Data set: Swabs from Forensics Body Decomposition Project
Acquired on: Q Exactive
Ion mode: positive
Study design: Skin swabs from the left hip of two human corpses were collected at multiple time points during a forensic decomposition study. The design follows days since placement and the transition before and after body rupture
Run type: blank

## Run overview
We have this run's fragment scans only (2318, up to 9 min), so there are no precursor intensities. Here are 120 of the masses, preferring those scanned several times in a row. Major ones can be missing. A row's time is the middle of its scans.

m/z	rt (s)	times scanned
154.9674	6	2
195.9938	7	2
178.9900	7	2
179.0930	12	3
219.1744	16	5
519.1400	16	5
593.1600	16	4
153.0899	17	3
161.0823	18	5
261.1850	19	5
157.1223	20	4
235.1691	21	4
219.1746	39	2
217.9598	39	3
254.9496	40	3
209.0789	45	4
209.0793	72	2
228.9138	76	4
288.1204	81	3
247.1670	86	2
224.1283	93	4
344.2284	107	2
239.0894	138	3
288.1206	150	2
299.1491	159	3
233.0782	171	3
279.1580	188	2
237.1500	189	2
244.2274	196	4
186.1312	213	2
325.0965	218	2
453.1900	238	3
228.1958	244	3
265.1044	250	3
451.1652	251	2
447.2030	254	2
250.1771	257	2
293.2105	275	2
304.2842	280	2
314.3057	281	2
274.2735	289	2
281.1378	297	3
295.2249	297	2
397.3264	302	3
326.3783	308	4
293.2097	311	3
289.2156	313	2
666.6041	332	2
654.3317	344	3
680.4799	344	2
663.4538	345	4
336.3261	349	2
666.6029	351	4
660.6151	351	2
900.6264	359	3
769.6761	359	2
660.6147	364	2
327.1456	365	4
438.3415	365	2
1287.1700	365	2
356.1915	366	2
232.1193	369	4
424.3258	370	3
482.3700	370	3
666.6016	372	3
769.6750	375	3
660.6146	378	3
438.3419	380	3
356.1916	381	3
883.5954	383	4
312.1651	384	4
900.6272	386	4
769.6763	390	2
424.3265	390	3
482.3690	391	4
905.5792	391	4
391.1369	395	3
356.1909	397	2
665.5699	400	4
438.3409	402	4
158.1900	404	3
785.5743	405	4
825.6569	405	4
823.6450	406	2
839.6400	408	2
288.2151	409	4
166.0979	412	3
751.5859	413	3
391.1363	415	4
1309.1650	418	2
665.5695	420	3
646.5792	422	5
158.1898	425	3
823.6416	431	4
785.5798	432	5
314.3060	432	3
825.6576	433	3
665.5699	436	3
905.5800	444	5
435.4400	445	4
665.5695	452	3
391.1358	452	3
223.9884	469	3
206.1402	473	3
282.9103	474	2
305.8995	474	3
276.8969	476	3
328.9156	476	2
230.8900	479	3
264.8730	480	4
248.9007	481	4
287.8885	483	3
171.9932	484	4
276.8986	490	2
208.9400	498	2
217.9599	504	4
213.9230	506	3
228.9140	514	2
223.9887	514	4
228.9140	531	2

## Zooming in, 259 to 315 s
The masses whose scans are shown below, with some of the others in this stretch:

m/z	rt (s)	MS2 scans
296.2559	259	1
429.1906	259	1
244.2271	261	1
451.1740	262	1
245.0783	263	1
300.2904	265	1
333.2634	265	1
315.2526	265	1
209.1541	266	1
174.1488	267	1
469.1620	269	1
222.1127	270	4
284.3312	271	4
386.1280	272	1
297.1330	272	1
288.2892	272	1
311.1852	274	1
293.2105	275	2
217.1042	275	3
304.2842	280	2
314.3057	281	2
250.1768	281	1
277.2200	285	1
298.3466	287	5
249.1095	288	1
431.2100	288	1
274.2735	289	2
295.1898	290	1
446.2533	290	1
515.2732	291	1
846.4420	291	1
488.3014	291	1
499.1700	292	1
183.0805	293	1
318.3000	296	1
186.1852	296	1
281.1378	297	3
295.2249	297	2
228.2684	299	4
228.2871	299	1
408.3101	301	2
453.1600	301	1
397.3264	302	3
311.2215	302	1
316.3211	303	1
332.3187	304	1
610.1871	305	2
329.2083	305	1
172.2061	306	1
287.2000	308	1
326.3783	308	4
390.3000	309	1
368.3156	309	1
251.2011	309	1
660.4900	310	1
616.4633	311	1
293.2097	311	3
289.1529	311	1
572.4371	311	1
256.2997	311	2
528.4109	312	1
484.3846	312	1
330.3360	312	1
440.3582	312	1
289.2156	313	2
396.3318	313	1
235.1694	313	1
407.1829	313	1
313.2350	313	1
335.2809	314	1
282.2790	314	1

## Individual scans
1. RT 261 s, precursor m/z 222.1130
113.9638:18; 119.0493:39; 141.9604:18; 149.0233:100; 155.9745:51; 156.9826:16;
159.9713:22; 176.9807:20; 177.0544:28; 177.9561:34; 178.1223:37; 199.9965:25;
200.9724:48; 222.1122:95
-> The ion is C12H16NO3+. A better scan would help confirm this.

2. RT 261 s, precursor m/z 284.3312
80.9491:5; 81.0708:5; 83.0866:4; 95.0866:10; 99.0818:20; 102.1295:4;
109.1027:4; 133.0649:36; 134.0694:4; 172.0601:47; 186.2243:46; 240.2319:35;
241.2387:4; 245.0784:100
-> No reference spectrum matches. No formula scored well. Small ions: 81.0708 C6H9+.

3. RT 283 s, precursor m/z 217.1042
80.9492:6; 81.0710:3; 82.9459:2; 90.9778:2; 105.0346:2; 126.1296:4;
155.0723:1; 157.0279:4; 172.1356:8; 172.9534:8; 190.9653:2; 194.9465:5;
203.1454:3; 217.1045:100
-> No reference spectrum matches. No formula scored well. Small ions: 81.0710 C6H9+.

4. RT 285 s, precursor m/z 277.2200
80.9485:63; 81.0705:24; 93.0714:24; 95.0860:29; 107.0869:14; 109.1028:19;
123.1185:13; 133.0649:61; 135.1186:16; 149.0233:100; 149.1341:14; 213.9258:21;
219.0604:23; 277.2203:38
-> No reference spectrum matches. No formula scored well.

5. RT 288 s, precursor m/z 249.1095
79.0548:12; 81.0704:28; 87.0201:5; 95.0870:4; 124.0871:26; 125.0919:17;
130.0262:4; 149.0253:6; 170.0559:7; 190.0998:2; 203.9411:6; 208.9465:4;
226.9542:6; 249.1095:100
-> Likely formula C12H18O4 ([M+Na]+, ion C12H18NaO4+). Another ion of the same compound would help confirm this. (p = 0.76).
Peaks:
- 79.0548 C6H7+
- 81.0704 C6H9+
- 249.1095 C12H18NaO4+ precursor

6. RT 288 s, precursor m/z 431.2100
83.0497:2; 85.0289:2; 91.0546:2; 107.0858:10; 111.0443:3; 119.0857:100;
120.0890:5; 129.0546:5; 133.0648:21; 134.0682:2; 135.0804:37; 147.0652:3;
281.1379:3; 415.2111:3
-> Tentative composition C24H31O7+. (p = 0.63).
Peaks:
- 107.0858 C8H11+
- 119.0857 C9H11+
- 129.0546 C6H9O3+
- 133.0648 C9H9O+
- 135.0804 C9H11O+

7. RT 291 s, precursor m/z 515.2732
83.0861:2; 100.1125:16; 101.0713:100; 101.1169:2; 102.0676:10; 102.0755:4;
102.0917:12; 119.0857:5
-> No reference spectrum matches. No formula scored well. Small ions: 101.0713 C4H9N2O+, 100.1125 C6H14N+.

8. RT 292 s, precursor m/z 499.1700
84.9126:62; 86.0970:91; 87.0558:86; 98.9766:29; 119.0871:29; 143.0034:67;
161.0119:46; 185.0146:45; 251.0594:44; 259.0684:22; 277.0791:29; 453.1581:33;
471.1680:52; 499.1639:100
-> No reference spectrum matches. No formula scored well. Small ions: 87.0558 C3H7N2O+, 86.0970 C5H12N+. Commonly read as 86.0970 (leucine or isoleucine immonium), though other structures fit.

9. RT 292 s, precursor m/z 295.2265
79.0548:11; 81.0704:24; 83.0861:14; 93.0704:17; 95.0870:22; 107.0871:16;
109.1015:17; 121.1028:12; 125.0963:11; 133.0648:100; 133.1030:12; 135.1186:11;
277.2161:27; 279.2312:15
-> Likely formula C18H30O3 ([M+H]+, ion C18H31O3+). (p = 0.88).
Peaks:
- 79.0548 C6H7+
- 81.0704 C6H9+
- 83.0861 C6H11+
- 93.0704 C7H9+
- 109.1015 C8H13+
- 125.0963 C8H13O+
- 133.0648 C9H9O+
- 277.2161 C18H29O2+ loss of H2O

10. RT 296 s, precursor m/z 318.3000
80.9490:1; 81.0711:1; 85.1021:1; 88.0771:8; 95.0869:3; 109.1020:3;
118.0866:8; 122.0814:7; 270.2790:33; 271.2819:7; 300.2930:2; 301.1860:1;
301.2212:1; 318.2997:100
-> Tentative composition C18H40NO3+. (p = 0.87).
Peaks:
- 109.1020 C8H13+
- 118.0866 C5H12NO2+
- 122.0814 C4H12NO3+
- 270.2790 C17H36NO+ loss of CH4O2
- 318.2997 C18H40NO3+ precursor

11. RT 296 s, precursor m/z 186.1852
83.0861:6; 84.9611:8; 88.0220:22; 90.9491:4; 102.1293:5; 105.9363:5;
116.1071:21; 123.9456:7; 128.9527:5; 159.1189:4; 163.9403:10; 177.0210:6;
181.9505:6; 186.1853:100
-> Tentative composition C11H24NO+.

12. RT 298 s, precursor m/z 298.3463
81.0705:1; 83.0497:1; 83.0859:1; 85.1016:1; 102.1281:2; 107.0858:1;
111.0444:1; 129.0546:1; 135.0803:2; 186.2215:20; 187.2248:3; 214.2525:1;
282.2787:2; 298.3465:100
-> The ion is C20H44N+. (p = 0.97). Likely class: Organonitrogen compounds.
Peaks:
- 102.1281 C6H16N+
- 186.2215 C12H28N+
- 298.3465 C20H44N+ precursor

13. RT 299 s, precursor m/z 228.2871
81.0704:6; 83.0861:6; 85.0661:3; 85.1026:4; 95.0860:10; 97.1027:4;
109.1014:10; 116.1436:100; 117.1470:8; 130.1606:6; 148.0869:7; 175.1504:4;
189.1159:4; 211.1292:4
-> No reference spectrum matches. No formula scored well.

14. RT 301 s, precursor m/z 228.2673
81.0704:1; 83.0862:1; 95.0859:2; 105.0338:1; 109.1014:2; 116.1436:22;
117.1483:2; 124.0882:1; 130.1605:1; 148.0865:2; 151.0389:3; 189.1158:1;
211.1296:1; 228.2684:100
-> The ion is C15H34N+. (p = 1.00). Likely class: Organonitrogen compounds.
Peaks:
- 83.0862 C6H11+
- 116.1436 C7H18N+
- 228.2684 C15H34N+ precursor

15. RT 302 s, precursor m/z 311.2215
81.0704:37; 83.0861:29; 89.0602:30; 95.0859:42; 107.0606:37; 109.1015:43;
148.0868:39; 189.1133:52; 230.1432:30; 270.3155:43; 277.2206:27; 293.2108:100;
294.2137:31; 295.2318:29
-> Likely formula C18H30O4 ([M+H]+, ion C18H31O4+).

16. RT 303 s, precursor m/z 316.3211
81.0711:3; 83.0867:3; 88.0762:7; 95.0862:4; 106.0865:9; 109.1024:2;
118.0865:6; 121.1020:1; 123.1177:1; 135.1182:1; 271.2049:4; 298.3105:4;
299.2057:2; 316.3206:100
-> The ion is C19H42NO2+. (p = 0.97).
Peaks:
- 81.0711 C6H9+
- 83.0867 C6H11+
- 95.0862 C7H11+
- 109.1024 C8H13+
- 121.1020 C9H13+
- 123.1177 C9H15+
- 135.1182 C10H15+
- 298.3105 C19H40NO+ loss of H2O
- 316.3206 C19H42NO2+ precursor

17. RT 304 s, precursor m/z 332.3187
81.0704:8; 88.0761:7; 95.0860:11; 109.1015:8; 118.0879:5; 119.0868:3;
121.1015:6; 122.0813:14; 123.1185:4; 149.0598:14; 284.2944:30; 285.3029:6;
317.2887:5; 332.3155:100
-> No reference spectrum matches. No formula scored well. Small ions: 122.0813 C4H12NO3+, 121.1015 C9H13+, 119.0868 C9H11+, 109.1015 C8H13+, 95.0860 C7H11+, 88.0761 C4H10NO+, 81.0704 C6H9+.

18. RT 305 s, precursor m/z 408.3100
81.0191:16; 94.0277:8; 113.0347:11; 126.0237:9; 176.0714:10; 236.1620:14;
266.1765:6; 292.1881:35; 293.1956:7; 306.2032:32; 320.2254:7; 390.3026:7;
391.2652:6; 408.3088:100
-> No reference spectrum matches. No formula scored well. Small ions: 113.0347 C4H5N2O2+.

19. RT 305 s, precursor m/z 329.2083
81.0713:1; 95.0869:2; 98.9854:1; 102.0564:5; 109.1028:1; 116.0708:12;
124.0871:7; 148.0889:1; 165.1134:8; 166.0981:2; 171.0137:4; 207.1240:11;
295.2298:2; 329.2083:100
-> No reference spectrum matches. No formula scored well. Small ions: 124.0871 C6H10N3+, 116.0708 C5H10NO2+.

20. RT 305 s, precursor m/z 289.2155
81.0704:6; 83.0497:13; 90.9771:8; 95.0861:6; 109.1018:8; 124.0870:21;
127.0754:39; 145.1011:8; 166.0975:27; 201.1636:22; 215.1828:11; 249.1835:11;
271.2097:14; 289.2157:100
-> The ion is C19H29O2+.

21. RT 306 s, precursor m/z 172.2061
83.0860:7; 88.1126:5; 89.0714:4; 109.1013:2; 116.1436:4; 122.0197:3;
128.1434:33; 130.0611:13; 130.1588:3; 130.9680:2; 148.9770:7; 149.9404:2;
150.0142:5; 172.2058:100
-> Tentative composition C11H26N+. This spectrum alone may not be enough to confirm it. (p = 0.84).
Peaks:
- 83.0860 C6H11+
- 88.1126 C5H14N+ loss of C6H12
- 116.1436 C7H18N+ loss of C4H8
- 128.1434 C8H18N+ loss of C3H8
- 130.1588 C8H20N+ loss of C3H6
- 172.2058 C11H26N+ precursor

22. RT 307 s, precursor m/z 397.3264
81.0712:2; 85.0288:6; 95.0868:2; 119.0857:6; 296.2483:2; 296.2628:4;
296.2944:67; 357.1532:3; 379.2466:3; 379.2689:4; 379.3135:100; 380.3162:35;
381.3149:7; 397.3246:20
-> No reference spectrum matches. No formula scored well. Small ions: 119.0857 C9H11+, 85.0288 C4H5O2+.

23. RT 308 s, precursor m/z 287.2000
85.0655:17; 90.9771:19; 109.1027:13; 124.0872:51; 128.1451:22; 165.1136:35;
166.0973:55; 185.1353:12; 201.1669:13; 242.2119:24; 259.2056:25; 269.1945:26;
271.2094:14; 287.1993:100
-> Tentative composition C19H27O2+. Another ion of the same compound would help confirm this.

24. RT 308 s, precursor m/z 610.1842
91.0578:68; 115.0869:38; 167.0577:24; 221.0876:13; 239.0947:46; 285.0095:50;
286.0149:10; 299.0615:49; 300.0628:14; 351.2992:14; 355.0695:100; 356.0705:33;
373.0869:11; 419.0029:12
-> Likely siloxane background ion. (p = 0.95)

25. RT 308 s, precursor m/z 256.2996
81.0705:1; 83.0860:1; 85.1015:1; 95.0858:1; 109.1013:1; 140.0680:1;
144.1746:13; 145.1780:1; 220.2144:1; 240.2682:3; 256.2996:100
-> The ion is C17H38N+. (p = 1.00). Likely class: Organonitrogen compounds.
Peaks:
- 83.0860 C6H11+
- 85.1015 C6H13+
- 144.1746 C9H22N+
- 240.2682 C16H34N+ loss of CH4
- 256.2996 C17H38N+ precursor

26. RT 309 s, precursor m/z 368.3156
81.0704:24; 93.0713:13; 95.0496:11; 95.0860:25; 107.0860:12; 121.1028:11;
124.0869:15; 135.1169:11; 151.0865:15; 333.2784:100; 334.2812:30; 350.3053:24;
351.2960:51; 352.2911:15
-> The ion is C22H42NO3+. (p = 1.00).
Peaks:
- 81.0704 C6H9+
- 95.0496 C6H7O+
- 95.0860 C7H11+
- 107.0860 C8H11+
- 135.1169 C10H15+
- 333.2784 C22H37O2+ loss of H2O + NH3
- 350.3053 C22H40NO2+ loss of H2O

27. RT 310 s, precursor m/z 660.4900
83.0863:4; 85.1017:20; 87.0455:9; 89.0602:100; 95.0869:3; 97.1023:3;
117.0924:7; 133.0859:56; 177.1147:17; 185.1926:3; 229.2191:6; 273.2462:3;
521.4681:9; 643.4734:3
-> [M+NH4]+ of C32H66O12; a weak lead is CCCCCCCCCCOCCOCCOCCOCCOCCOCCOCCOCCOCCOCCOCCO or something close to it. (p = 0.58). Likely class: Organooxygen compounds.
Peaks:
- 83.0863 C6H11+
- 85.1017 C6H13+
- 89.0602 C4H9O2+
- 133.0859 C6H13O3+
- 177.1147 C11H15NO+•

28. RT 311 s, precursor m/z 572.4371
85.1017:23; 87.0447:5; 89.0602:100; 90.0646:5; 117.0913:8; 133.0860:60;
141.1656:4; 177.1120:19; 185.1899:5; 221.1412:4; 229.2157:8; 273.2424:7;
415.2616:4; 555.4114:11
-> [M+NH4]+ of C28H58O10; a weak lead is CCCCCCCCCCOCCOCCOCCOCCOCCOCCOCCOCCOCCO or something close to it. (p = 0.52). Likely class: Organooxygen compounds.
Peaks:
- 85.1017 C6H13+
- 87.0447 C4H7O2+
- 89.0602 C4H9O2+
- 117.0913 C6H13O2+
- 133.0860 C6H13O3+
- 177.1120 C8H17O4+
- 185.1899 C12H25O+
- 229.2157 C14H29O2+
- 273.2424 C16H33O3+
- 555.4114 C28H59O10+ loss of NH3

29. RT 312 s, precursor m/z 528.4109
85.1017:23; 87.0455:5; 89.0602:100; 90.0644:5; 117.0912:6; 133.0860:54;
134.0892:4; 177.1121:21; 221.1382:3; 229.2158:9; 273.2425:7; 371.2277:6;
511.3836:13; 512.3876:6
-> [M+NH4]+ of C26H54O9; a weak lead is CCCCCCCCCCOCCOCCOCCOCCOCCOCCOCCOCCO or something close to it. (p = 0.69). Likely class: Organooxygen compounds.
Peaks:
- 85.1017 C6H13+
- 89.0602 C4H9O2+
- 117.0912 C6H13O2+
- 133.0860 C6H13O3+
- 177.1121 C8H17O4+
- 229.2158 C14H29O2+
- 273.2425 C16H33O3+
- 371.2277 C16H35O9+
- 511.3836 C26H55O9+ loss of NH3

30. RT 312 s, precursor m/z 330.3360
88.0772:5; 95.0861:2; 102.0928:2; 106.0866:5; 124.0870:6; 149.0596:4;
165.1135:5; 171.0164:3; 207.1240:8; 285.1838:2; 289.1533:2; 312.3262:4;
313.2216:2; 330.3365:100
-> Tentative composition C20H44NO2+. This spectrum alone may not be enough to confirm it.

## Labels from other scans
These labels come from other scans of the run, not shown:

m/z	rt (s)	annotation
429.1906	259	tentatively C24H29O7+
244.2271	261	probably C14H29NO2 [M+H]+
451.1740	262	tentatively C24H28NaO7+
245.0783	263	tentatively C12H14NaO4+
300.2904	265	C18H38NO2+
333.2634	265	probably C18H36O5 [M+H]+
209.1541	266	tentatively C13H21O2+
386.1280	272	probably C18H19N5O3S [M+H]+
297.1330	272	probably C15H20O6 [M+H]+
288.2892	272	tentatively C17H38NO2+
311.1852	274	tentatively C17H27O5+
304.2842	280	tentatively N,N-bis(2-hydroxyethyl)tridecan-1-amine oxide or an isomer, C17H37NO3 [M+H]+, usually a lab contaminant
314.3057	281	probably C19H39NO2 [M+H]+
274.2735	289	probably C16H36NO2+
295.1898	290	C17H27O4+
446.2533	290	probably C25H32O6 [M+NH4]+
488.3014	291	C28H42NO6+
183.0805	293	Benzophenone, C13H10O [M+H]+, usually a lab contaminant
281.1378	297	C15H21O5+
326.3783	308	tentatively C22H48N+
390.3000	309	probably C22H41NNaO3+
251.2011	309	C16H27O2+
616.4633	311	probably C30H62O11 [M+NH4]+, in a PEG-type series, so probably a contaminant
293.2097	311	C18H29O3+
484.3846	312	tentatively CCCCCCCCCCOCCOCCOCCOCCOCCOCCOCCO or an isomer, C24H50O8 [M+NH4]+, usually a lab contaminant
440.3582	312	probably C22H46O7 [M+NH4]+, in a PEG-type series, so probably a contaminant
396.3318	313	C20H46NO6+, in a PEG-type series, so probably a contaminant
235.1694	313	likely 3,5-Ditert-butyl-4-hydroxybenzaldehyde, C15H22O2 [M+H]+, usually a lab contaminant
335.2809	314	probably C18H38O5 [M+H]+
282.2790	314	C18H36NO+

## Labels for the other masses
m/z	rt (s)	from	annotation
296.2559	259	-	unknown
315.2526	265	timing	probably [M+H-H2O]+ of the molecule that gives 333.2634 (C18H36O5)
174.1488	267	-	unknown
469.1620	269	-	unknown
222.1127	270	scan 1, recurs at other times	probably C12H16NO3+ (perhaps background, or a peak's tail)
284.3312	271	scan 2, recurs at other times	unknown (perhaps background, or a peak's tail)
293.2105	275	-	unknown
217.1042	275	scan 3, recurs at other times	unknown (perhaps background, or a peak's tail)
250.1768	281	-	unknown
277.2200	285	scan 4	unknown
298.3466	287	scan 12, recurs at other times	C20H44N+ (perhaps background, or a peak's tail)
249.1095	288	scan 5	probably C12H18O4 [M+Na]+
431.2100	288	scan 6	tentatively C24H31O7+
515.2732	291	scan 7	unknown
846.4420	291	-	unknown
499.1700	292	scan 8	unknown
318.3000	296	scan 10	tentatively C18H40NO3+
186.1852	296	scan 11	tentatively C11H24NO+
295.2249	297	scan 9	probably C18H30O3 [M+H]+
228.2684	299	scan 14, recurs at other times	C15H34N+ (perhaps background, or a peak's tail)
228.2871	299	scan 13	unknown
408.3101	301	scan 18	unknown
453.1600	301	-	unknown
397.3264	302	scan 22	unknown
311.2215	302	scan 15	probably C18H30O4 [M+H]+
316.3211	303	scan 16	C19H42NO2+
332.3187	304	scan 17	unknown
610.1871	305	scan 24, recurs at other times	probably a siloxane background ion (perhaps background, or a peak's tail)
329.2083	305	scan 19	unknown
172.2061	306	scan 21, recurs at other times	tentatively C11H26N+ (perhaps background, or a peak's tail)
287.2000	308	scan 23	tentatively C19H27O2+
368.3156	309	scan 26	C22H42NO3+
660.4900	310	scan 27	tentatively CCCCCCCCCCOCCOCCOCCOCCOCCOCCOCCOCCOCCOCCOCCO or an isomer, C32H66O12 [M+NH4]+, usually a lab contaminant
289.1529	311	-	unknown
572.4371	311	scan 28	tentatively CCCCCCCCCCOCCOCCOCCOCCOCCOCCOCCOCCOCCO or an isomer, C28H58O10 [M+NH4]+, usually a lab contaminant
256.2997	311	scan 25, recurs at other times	C17H38N+ (perhaps background, or a peak's tail)
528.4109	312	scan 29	tentatively CCCCCCCCCCOCCOCCOCCOCCOCCOCCOCCOCCO or an isomer, C26H54O9 [M+NH4]+, usually a lab contaminant
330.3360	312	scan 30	tentatively C20H44NO2+
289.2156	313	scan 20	probably C19H29O2+
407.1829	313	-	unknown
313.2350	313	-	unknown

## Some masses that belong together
- At 265 s, 2 masses probably come from one molecule, C18H36O5: 333.2634 [M+H]+ and 315.2526 [M+H-H2O]+.